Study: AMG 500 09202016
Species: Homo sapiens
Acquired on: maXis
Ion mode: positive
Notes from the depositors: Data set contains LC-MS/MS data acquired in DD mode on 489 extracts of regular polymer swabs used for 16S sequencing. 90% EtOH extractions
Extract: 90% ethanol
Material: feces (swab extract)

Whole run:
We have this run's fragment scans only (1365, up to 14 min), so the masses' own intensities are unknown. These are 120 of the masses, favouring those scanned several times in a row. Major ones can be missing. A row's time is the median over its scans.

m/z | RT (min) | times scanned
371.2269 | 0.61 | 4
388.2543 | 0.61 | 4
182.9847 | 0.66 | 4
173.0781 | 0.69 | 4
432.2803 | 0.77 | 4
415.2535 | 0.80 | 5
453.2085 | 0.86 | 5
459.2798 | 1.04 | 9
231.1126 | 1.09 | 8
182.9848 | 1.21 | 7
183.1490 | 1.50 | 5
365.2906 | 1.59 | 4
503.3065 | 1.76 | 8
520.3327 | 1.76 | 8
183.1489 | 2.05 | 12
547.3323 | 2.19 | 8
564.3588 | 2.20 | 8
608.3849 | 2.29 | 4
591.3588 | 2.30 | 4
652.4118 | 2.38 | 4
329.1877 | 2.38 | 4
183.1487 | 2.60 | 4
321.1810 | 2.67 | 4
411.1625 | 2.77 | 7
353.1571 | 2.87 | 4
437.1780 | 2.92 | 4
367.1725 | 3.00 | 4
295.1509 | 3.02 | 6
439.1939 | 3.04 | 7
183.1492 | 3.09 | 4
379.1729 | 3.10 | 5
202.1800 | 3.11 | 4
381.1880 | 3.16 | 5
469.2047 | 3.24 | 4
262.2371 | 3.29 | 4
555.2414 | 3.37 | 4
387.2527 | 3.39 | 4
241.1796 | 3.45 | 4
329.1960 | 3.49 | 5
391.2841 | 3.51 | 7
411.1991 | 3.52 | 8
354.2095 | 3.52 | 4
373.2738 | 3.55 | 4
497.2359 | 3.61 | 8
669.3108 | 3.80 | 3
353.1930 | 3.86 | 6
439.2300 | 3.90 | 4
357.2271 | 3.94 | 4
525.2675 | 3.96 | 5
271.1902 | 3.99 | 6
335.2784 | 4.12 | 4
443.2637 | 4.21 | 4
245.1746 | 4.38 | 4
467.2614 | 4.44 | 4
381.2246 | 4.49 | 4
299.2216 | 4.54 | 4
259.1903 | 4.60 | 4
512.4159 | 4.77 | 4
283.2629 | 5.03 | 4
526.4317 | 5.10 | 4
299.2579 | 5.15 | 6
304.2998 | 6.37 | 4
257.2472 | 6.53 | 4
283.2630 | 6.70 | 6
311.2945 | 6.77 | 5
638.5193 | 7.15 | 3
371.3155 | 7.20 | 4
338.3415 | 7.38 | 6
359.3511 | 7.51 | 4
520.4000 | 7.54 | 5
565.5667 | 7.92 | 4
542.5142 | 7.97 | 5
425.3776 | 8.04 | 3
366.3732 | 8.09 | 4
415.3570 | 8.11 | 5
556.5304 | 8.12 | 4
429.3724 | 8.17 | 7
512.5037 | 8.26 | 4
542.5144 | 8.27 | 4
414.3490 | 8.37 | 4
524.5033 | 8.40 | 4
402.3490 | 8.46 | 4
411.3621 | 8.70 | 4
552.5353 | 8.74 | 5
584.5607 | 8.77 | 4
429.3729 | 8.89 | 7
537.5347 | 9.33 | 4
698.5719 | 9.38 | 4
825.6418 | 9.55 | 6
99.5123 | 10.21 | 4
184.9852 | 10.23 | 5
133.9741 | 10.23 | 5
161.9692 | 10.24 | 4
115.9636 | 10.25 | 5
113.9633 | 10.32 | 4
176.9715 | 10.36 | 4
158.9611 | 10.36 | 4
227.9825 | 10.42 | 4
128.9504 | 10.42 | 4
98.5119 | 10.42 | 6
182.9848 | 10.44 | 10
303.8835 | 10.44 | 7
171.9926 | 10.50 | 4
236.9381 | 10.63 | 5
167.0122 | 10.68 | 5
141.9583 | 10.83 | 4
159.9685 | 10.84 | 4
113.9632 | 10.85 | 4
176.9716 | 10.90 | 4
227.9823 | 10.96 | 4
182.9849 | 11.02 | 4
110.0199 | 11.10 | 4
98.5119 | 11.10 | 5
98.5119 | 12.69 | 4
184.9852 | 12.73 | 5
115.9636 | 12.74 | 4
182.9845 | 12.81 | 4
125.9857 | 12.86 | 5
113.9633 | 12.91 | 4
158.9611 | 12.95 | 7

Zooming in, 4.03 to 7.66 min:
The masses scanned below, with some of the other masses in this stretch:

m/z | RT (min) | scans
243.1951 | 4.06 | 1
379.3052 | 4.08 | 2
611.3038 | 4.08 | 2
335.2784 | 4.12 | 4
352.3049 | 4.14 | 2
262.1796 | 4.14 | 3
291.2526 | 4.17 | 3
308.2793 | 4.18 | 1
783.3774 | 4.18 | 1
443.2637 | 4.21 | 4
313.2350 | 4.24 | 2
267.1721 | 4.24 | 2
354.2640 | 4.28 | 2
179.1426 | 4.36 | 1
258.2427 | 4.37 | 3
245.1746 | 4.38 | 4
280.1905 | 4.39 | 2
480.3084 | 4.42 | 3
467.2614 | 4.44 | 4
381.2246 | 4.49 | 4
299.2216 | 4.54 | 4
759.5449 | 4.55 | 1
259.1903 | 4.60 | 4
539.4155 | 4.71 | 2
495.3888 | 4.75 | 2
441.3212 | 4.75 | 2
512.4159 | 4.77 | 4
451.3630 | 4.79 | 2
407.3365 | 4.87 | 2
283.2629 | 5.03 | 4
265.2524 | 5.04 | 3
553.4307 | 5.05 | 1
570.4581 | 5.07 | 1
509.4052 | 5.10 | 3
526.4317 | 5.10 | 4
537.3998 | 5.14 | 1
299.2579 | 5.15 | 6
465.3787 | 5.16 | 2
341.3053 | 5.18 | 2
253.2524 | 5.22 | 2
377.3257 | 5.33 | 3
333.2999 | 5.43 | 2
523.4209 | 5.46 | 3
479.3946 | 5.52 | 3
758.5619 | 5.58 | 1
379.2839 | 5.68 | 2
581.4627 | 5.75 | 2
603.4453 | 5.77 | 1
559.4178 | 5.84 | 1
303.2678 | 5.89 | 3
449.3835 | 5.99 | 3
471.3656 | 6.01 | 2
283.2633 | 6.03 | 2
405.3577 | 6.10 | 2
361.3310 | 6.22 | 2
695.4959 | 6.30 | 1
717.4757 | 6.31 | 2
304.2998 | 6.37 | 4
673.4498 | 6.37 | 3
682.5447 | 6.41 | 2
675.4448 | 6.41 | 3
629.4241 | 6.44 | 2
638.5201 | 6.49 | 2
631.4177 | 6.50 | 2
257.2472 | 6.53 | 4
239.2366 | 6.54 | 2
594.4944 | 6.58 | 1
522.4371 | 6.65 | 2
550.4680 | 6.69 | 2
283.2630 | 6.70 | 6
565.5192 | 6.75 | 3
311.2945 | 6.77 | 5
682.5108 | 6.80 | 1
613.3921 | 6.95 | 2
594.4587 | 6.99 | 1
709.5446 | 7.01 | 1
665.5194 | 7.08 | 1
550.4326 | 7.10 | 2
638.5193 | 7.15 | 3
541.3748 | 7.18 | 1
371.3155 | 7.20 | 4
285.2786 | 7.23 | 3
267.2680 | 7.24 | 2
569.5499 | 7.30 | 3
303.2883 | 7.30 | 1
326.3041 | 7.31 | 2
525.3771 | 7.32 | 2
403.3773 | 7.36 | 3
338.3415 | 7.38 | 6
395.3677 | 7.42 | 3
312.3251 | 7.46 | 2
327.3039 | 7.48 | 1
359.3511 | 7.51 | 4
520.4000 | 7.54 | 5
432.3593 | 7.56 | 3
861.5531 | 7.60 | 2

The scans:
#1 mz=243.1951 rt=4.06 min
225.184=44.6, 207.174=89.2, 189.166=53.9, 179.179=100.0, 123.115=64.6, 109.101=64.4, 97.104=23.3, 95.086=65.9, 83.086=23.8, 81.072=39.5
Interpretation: Assigned ions: 207.174 C14H23O+, 179.179 C13H23+. Likely formula C14H26O3 ([M+H]+, ion C14H27O3+). (p = 0.96)

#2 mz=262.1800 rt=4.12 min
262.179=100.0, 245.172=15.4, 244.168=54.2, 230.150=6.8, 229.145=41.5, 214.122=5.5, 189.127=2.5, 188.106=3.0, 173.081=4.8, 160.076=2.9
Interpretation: Assigned ions: 244.168 C16H22NO+, 214.122 C14H16NO+. Likely formula C16H23NO2 ([M+H]+, ion C16H24NO2+). (p = 0.93)

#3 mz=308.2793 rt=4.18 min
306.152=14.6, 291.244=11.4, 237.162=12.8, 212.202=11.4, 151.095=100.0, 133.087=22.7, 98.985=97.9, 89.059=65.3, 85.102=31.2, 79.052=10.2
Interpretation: The ion is C16H38NO4+. Another ion of the same compound would help confirm this. Much of the strong signal is not assigned to this ion.

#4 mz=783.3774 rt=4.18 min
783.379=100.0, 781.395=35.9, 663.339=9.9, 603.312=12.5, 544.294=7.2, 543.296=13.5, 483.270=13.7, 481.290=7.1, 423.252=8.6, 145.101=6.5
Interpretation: Precursor loses C6H12O6 to 603.312.

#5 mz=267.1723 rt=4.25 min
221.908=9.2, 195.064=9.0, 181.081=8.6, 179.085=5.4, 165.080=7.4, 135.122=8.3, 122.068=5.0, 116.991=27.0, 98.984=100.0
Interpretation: Likely formula C12H27O4P ([M+H]+, ion C12H28O4P+). A better scan would help confirm this. (p = 0.73).
Possible structures for C12H27O4P [M+H]+ (probability):
Tributyl phosphate, CCCCOP(=O)(OCCCC)OCCCC: 0.22
Dodecyl dihydrogen phosphate, CCCCCCCCCCCCOP(=O)(O)O: 0.04
none of these: 0.74

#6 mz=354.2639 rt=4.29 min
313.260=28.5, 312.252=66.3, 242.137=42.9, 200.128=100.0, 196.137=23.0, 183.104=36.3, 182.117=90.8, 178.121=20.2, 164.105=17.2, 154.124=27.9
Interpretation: Assigned ions: 312.252 C18H34NO3+, 242.137 C12H20NO4+, 200.128 C10H18NO3+, 182.117 C10H16NO2+. The ion is C20H36NO4+. (p = 1.00)

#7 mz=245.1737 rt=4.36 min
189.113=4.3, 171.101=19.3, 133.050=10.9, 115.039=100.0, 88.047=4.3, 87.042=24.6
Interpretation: Peaks explained: 171.101 C9H15O3+, 115.039 C5H7O3+. Likely formula C13H24O4 ([M+H]+, ion C13H25O4+). (p = 0.99).
Possible structures for C13H24O4 [M+H]+ (probability):
dibutyl pentanedioate, CCCCOC(=O)CCCC(=O)OCCCC: 0.11
bis(2-methylpropyl) pentanedioate, CC(C)COC(=O)CCCC(=O)OCC(C)C: 0.09
dibutyl 2-methylbutanedioate, CCCCOC(=O)CC(C)C(=O)OCCCC: 0.06
none of these: 0.74

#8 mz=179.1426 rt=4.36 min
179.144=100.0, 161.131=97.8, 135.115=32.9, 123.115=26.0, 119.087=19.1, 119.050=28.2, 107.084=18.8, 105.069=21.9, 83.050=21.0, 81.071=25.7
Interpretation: Precursor loses H2O to 161.131. Peaks explained: 161.131 C12H17+, 105.069 C8H9+. Best ion formula, uncertain: C12H19O+.

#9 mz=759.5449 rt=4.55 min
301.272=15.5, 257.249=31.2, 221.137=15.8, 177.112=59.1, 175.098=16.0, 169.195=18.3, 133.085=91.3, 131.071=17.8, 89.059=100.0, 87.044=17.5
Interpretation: Assigned product ions: 177.112 C8H17O4+, 169.195 C12H25+, 133.085 C6H13O3+, 89.059 C4H9O2+, 87.044 C4H7O2+. [M+H]+ of C38H78O14; a weak lead is CCCCCCCCCCCCOCCOCCOCCOCCOCCOCCOCCOCCOCCOCCOCCOCCOCCO or something close to it. (p = 0.50).
Possible structures for C38H78O14 [M+H]+ (probability):
CCCCCCCCCCCCOCCOCCOCCOCCOCCOCCOCCOCCOCCOCCOCCOCCOCCO: 0.38
none of these: 0.62

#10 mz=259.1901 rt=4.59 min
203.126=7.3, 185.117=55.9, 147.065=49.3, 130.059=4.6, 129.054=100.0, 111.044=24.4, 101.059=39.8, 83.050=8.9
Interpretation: Assigned ions: 185.117 C10H17O3+, 147.065 C6H11O4+, 129.054 C6H9O3+. Putatively dibutyladipate (C14H26O4, [M+H]+): CCCCOC(=O)CCCCC(=O)OCCCC Isomers are not excluded.

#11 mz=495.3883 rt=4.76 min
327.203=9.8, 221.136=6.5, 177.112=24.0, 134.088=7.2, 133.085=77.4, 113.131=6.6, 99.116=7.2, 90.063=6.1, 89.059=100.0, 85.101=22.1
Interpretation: Assigned product ions: 177.112 C8H17O4+, 133.085 C6H13O3+, 99.116 C7H15+, 89.059 C4H9O2+, 85.101 C6H13+. Likely formula C26H54O8 ([M+H]+, ion C26H55O8+). (p = 0.97).
Possible structures for C26H54O8 [M+H]+ (probability):
Dodecylheptaglycol, CCCCCCCCCCCCOCCOCCOCCOCCOCCOCCOCCO: 0.49
none of these: 0.51

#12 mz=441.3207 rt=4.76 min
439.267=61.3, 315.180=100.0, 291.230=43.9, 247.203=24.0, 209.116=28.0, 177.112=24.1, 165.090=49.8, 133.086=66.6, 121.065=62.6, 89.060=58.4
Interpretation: Fragment formulas: 315.180 C16H27O6+, 209.116 C12H17O3+, 165.090 C10H13O2+, 121.065 C8H9O+. Likely formula C25H44O6 ([M+H]+, ion C25H45O6+). (p = 0.93). Likely class: Benzene and substituted derivatives.
Possible structures for C25H44O6 [M+H]+ (probability):
CCCCCCC(C)(C)c1ccc(OCCOCCOCCOCCOCCO)cc1: 0.23
CCCCCCCCCc1ccc(OCCOCCOCCOCCOCCO)cc1: 0.22
none of these: 0.55

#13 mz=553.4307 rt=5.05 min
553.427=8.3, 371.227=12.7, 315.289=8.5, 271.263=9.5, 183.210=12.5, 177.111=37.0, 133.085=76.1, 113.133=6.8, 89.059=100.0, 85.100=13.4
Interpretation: Fragment formulas: 177.111 C8H17O4+, 133.085 C6H13O3+, 89.059 C4H9O2+, 85.100 C6H13+. Likely formula C29H60O9 ([M+H]+, ion C29H61O9+). (p = 0.96).
Possible structures for C29H60O9 [M+H]+ (probability):
CCCCCCCCCCCCCOCCOCCOCCOCCOCCOCCOCCOCCO: 0.36
CC(C)CCCCCCCCCCOCCOCCOCCOCCOCCOCCOCCOCCO: 0.05
none of these: 0.59

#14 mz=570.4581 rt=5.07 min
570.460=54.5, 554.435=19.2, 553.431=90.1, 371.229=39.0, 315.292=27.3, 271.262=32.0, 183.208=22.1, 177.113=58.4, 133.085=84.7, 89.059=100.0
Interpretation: Comes out with scan 13, and the two masses fit one molecule, C29H60O9, as [M+H]+ there and [M+NH4]+ here. Going by this scan only: Precursor loses NH3 to 553.431. Small ions: 133.085 C6H13O3+, 89.059 C4H9O2+. Often a marker: 133.085 (polyethylene glycol unit), 89.059 (polyethylene glycol unit); isomers are possible.

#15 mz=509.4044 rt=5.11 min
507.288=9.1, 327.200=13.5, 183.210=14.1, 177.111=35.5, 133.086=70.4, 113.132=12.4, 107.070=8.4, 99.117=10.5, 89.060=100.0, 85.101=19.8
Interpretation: Assigned ions: 183.210 C13H27+, 85.101 C6H13+. Likely formula C27H56O8 ([M+H]+, ion C27H57O8+). (p = 0.97).
Possible structures for C27H56O8 [M+H]+ (probability):
CCCCCCCCCCCCCOCCOCCOCCOCCOCCOCCOCCO: 0.13
CC(C)CCCCCCCCCCOCCOCCOCCOCCOCCOCCOCCO: 0.09
none of these: 0.78

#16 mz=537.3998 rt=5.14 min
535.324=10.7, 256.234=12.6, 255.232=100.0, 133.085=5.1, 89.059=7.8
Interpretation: Fragment formulas: 255.232 C16H31O2+, 89.059 C4H9O2+. [M+H]+ of C28H56O9; a weak lead is CCCCCCCCCCCCCC(=O)OCCOCCOCCOCCOCCOCCOCCO or something close to it. (p = 0.68)

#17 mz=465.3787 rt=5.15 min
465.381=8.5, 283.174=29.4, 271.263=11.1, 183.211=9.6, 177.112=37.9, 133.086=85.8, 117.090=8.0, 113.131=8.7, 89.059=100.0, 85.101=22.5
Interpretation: Assigned product ions: 283.174 C12H27O7+, 271.263 C17H35O2+, 85.101 C6H13+. Likely formula C25H52O7 ([M+H]+, ion C25H53O7+). (p = 0.95).
Possible structures for C25H52O7 [M+H]+ (probability):
CCCCCCCCCCCCCOCCOCCOCCOCCOCCOCCO: 0.42
CC(C)CCCCCCCCCCOCCOCCOCCOCCOCCOCCO: 0.05
none of these: 0.53

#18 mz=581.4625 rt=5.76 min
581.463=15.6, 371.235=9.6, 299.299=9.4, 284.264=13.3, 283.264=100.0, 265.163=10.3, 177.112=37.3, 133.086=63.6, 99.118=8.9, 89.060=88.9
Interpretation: Likely formula C31H64O9 ([M+H]+, ion C31H65O9+). (p = 0.86).
Possible structures for C31H64O9 [M+H]+ (probability):
CCCCCCCCCCCCCCCOCCOCCOCCOCCOCCOCCOCCOCCO: 0.31
none of these: 0.69

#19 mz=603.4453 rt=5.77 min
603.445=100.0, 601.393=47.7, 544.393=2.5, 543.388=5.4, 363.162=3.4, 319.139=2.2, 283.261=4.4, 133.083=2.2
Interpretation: Appears at about the same time as scan 18, and together they fit one molecule, C31H64O9, as [M+H]+ there and [M+Na]+ here. The ion is then C31H64NaO9+.

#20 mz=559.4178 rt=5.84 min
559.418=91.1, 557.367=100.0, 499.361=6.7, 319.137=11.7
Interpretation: The ion is C29H60NaO8+. Another ion of the same compound would help confirm this.

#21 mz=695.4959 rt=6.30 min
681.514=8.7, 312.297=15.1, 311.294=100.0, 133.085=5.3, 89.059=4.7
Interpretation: Fragments: 311.294 C20H39O2+, 133.085 C6H13O3+, 89.059 C4H9O2+. [M+H]+ of C36H70O12; probably CCCCCCCCCCCCCCCCCC(=O)OCCOCCOCCOCCOCCOCCOCCOCCOCC(=O)O or a near isomer. (p = 0.71) Likely class: Carboxylic acids and derivatives.

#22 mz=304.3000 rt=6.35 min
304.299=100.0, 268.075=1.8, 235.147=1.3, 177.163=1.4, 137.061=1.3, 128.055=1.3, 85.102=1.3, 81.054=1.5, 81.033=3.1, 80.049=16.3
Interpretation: The ion is C21H38N+. A better scan would help confirm this. (p = 0.95)

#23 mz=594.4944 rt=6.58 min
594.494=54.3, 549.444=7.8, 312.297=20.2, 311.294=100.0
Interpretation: Formula candidates: C32H68NO8+ 0.54.

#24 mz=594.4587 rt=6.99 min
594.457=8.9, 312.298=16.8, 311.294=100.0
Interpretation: Best ion formula, uncertain: C31H64NO9+. Another ion of the same compound would help confirm this. (p = 0.62)

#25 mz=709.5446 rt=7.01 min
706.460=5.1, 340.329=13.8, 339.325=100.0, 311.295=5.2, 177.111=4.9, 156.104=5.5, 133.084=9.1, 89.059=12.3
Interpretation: Best ion formula, uncertain: C38H77O11+. Another ion of the same compound would help confirm this. (p = 0.54)

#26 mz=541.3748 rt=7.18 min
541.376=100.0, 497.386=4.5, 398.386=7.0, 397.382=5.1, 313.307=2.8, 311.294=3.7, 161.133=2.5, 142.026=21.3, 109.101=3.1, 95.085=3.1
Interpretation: Small ions: 109.101 C8H13+.

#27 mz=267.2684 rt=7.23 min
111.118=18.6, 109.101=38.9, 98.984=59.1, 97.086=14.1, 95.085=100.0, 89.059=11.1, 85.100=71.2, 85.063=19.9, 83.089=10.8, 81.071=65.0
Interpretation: Best ion formula, uncertain: C18H35O+. Another ion of the same compound would help confirm this.

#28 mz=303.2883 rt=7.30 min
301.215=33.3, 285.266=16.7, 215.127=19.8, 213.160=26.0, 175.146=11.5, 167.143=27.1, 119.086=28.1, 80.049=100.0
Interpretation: Best ion formula, uncertain: C18H39O3+. Another ion of the same compound would help confirm this. Much of the strong signal is not assigned to this ion.

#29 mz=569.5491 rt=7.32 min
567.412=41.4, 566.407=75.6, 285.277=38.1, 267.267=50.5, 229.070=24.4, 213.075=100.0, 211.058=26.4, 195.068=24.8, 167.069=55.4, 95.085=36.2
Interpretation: The ion is C36H73O4+. A better scan would help confirm this. Much of the strong signal is not assigned to this ion.

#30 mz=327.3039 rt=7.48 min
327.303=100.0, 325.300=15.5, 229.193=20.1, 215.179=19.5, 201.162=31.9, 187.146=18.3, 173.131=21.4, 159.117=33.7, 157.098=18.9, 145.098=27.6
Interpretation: Best ion formula, uncertain: C24H39+. A better scan would help confirm this.

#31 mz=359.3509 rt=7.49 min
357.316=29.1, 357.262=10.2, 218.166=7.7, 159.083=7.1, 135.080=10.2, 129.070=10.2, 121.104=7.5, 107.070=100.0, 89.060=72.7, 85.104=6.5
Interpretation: Best ion formula, uncertain: C22H47O3+. A better scan would help confirm this. (p = 0.76).
Possible structures for C22H46O3 [M+H]+ (probability):
2-(2-octadecoxyethoxy)ethanol, CCCCCCCCCCCCCCCCCCOCCOCCO: 0.11
2-methoxy-3-octadecoxypropan-1-ol, CCCCCCCCCCCCCCCCCCOCC(CO)OC: 0.10
2-[2-(16-methylheptadecoxy)ethoxy]ethanol, CC(C)CCCCCCCCCCCCCCCOCCOCCO: 0.06
1-methoxy-3-octadecoxypropan-2-ol, CCCCCCCCCCCCCCCCCCOCC(O)COC: 0.06
none of these: 0.67

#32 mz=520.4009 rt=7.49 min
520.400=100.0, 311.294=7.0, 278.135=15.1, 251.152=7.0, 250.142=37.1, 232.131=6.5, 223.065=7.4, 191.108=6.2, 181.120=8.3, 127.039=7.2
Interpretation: Best ion formula, uncertain: C28H58NO5S+. A better scan would help confirm this.

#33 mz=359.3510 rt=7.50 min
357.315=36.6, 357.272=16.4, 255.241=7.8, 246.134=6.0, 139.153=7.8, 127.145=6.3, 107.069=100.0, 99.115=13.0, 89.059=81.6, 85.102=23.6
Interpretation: Best ion formula, uncertain: C22H47O3+. A better scan would help confirm this. (p = 0.76).
Possible structures for C22H46O3 [M+H]+ (probability):
2-(2-octadecoxyethoxy)ethanol, CCCCCCCCCCCCCCCCCCOCCOCCO: 0.11
2-methoxy-3-octadecoxypropan-1-ol, CCCCCCCCCCCCCCCCCCOCC(CO)OC: 0.10
2-[2-(16-methylheptadecoxy)ethoxy]ethanol, CC(C)CCCCCCCCCCCCCCCOCCOCCO: 0.06
1-methoxy-3-octadecoxypropan-2-ol, CCCCCCCCCCCCCCCCCCOCC(O)COC: 0.06
none of these: 0.67

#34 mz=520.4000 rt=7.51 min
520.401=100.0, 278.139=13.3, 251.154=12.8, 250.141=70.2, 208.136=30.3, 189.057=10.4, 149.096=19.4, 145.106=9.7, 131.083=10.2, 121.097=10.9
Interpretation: Small ions: 149.096 C10H13O+, 121.097 C4H13N2O2+.

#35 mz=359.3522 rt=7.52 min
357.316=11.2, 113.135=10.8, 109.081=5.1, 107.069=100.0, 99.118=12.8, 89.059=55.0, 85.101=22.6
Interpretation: Best ion formula, uncertain: C22H47O3+. A better scan would help confirm this. (p = 0.76).
Possible structures for C22H46O3 [M+H]+ (probability):
2-(2-octadecoxyethoxy)ethanol, CCCCCCCCCCCCCCCCCCOCCOCCO: 0.11
2-methoxy-3-octadecoxypropan-1-ol, CCCCCCCCCCCCCCCCCCOCC(CO)OC: 0.10
2-[2-(16-methylheptadecoxy)ethoxy]ethanol, CC(C)CCCCCCCCCCCCCCCOCCOCCO: 0.06
1-methoxy-3-octadecoxypropan-2-ol, CCCCCCCCCCCCCCCCCCOCC(O)COC: 0.06
none of these: 0.67

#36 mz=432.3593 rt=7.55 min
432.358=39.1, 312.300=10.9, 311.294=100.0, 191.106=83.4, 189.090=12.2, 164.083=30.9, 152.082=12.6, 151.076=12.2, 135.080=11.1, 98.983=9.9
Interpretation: Small ions: 135.080 C9H11O+. Formula candidates: C24H51NO3P+ 0.23.

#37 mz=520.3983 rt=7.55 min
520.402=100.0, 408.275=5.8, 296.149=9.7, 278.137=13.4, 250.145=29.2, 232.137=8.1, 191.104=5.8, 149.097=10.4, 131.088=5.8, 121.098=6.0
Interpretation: Unknown.

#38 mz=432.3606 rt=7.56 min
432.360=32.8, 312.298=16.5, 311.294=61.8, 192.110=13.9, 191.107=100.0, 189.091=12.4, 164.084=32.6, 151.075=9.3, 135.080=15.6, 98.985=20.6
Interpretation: Small ions: 151.075 C9H11O2+, 135.080 C9H11O+.

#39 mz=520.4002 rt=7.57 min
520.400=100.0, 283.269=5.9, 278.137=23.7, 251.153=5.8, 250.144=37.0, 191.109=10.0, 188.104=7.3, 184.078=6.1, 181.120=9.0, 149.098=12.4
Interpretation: Unknown.

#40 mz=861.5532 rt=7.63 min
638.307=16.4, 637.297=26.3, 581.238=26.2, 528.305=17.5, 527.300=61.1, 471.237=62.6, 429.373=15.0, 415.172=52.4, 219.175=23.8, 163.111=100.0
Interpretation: Small ions: 163.111 C11H15O+.

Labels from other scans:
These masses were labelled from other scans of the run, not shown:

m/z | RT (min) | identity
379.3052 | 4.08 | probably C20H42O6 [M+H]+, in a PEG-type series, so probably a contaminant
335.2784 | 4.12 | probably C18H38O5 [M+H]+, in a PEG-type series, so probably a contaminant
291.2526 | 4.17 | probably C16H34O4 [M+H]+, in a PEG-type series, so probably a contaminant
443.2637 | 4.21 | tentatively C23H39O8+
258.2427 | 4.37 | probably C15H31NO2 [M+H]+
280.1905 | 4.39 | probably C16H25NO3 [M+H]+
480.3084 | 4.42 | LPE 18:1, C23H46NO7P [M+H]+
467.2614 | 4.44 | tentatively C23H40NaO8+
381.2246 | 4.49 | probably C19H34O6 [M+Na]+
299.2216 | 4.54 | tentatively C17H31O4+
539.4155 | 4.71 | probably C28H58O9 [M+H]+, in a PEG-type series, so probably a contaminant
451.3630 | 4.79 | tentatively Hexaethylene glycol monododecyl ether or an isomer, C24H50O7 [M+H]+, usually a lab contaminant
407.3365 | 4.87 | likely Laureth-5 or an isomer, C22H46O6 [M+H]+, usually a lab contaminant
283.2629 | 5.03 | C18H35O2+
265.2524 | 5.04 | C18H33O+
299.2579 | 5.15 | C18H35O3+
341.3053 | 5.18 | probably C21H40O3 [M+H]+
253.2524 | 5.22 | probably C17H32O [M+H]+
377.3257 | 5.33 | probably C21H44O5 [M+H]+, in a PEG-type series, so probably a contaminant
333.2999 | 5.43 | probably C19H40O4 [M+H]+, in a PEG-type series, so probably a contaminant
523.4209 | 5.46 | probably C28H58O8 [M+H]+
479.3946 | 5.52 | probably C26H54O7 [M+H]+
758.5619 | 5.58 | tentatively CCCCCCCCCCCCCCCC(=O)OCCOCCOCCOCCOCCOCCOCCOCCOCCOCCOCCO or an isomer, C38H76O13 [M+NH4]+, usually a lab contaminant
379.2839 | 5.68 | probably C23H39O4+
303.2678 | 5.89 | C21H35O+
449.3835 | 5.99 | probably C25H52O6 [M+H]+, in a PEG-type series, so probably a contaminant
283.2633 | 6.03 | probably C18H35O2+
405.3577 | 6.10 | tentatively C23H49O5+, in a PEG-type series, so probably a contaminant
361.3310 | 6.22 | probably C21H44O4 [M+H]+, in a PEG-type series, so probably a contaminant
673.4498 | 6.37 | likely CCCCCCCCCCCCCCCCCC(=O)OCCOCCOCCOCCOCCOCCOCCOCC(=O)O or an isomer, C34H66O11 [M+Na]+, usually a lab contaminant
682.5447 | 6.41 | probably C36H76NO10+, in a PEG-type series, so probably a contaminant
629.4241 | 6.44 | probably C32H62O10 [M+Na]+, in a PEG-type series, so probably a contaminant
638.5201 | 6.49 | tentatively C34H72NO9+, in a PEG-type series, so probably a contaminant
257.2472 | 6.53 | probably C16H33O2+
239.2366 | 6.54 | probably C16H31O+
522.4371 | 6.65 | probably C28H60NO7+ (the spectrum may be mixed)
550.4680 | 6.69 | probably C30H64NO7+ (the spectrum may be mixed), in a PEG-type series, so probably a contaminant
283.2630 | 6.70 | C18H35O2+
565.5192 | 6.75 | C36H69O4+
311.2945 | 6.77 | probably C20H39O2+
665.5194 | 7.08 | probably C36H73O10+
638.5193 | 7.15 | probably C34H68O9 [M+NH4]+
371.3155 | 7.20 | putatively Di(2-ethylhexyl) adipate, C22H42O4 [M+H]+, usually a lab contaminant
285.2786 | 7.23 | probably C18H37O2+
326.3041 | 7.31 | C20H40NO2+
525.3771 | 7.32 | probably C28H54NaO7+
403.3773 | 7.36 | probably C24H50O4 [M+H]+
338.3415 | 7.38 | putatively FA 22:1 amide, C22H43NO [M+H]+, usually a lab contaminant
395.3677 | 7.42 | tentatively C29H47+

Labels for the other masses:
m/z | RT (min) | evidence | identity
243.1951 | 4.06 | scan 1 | probably C14H26O3 [M+H]+
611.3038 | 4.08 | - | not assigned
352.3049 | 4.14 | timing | probably [M+NH4]+ of the molecule that gives 335.2784 (C18H38O5), in a PEG-type series, so probably a contaminant
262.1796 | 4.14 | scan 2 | probably C16H23NO2 [M+H]+
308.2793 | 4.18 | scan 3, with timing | probably [M+NH4]+ of the molecule that gives 291.2526 (C16H34O4), in a PEG-type series, so probably a contaminant
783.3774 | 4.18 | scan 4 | not assigned
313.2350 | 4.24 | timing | probably [M+Na]+ of the molecule that gives 291.2526 (C16H34O4), in a PEG-type series, so probably a contaminant
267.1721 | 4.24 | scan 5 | probably C12H27O4P [M+H]+
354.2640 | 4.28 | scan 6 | C20H36NO4+
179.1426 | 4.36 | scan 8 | tentatively C12H19O+
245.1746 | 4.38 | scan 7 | probably C13H24O4 [M+H]+
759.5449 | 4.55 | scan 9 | tentatively CCCCCCCCCCCCOCCOCCOCCOCCOCCOCCOCCOCCOCCOCCOCCOCCOCCO or an isomer, C38H78O14 [M+H]+, usually a lab contaminant
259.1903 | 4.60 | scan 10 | putatively dibutyladipate, C14H26O4 [M+H]+, usually a lab contaminant
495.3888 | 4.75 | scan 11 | probably C26H54O8 [M+H]+, in a PEG-type series, so probably a contaminant
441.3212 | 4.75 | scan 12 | probably C25H44O6 [M+H]+
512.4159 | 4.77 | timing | probably [M+NH4]+ of the molecule that gives 495.3888 (C26H54O8), in a PEG-type series, so probably a contaminant
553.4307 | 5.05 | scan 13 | probably C29H60O9 [M+H]+, in a PEG-type series, so probably a contaminant
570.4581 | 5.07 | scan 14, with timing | probably [M+NH4]+ of the molecule that gives 553.4307 (C29H60O9), in a PEG-type series, so probably a contaminant
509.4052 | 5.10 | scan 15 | probably C27H56O8 [M+H]+, in a PEG-type series, so probably a contaminant
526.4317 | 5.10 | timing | probably [M+NH4]+ of the molecule that gives 509.4052 (C27H56O8), in a PEG-type series, so probably a contaminant
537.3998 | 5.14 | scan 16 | tentatively CCCCCCCCCCCCCC(=O)OCCOCCOCCOCCOCCOCCOCCO or an isomer, C28H56O9 [M+H]+, usually a lab contaminant
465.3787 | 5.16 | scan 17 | probably C25H52O7 [M+H]+, in a PEG-type series, so probably a contaminant
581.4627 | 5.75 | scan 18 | probably C31H64O9 [M+H]+, in a PEG-type series, so probably a contaminant
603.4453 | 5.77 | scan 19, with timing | probably [M+Na]+ of the molecule that gives 581.4627 (C31H64O9), in a PEG-type series, so probably a contaminant
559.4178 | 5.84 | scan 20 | probably C29H60NaO8+
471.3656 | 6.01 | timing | probably [M+Na]+ of the molecule that gives 449.3835 (C25H52O6), in a PEG-type series, so probably a contaminant
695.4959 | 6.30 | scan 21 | likely CCCCCCCCCCCCCCCCCC(=O)OCCOCCOCCOCCOCCOCCOCCOCCOCC(=O)O or an isomer, C36H70O12 [M+H]+, usually a lab contaminant
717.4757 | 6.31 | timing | probably [M+Na]+ of the molecule that gives 695.4959 (C36H70O12), usually a lab contaminant
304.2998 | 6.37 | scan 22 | probably C21H38N+
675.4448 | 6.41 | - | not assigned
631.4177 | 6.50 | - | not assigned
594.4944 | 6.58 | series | probably a PEG-type polymer or detergent, one of a series with steps of C2H4O
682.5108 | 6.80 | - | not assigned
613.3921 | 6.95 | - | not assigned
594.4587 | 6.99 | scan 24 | tentatively C31H64NO9+
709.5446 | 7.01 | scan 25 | tentatively C38H77O11+
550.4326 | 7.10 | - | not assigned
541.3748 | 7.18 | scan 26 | not assigned
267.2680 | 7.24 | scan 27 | tentatively C18H35O+
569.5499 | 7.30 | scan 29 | probably C36H73O4+ (the spectrum may be mixed)
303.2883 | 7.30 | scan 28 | tentatively C18H39O3+ (the spectrum may be mixed)
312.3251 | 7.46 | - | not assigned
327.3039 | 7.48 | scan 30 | tentatively C24H39+
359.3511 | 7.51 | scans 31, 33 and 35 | tentatively C22H47O3+
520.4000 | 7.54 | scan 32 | tentatively C28H58NO5S+
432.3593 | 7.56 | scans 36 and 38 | not assigned
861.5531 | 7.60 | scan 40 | not assigned

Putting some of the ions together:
- At 4.12 min, 2 masses probably come from one molecule, C18H38O5, in a PEG-type series, so probably a contaminant: 335.2784 [M+H]+ and 352.3049 [M+NH4]+.
- At 4.17 min, 3 masses probably come from one molecule, C16H34O4, in a PEG-type series, so probably a contaminant: 291.2526 [M+H]+, 313.2350 [M+Na]+ and 308.2793 [M+NH4]+.
- At 4.75 min, 2 masses probably come from one molecule, C26H54O8, in a PEG-type series, so probably a contaminant: 495.3888 [M+H]+ and 512.4159 [M+NH4]+.
- At 5.05 min, 2 masses probably come from one molecule, C29H60O9, in a PEG-type series, so probably a contaminant: 553.4307 [M+H]+ and 570.4581 [M+NH4]+.
- At 5.10 min, 2 masses probably come from one molecule, C27H56O8, in a PEG-type series, so probably a contaminant: 509.4052 [M+H]+ and 526.4317 [M+NH4]+.
- At 5.75 min, 2 masses probably come from one molecule, C31H64O9, in a PEG-type series, so probably a contaminant: 581.4627 [M+H]+ and 603.4453 [M+Na]+.
- At 5.99 min, 2 masses probably come from one molecule, C25H52O6, in a PEG-type series, so probably a contaminant: 449.3835 [M+H]+ and 471.3656 [M+Na]+.
- At 6.30 min, 2 masses probably come from one molecule, likely CCCCCCCCCCCCCCCCCC(=O)OCCOCCOCCOCCOCCOCCOCCOCCOCC(=O)O or an isomer (C36H70O12), usually a lab contaminant: 695.4959 [M+H]+ and 717.4757 [M+Na]+.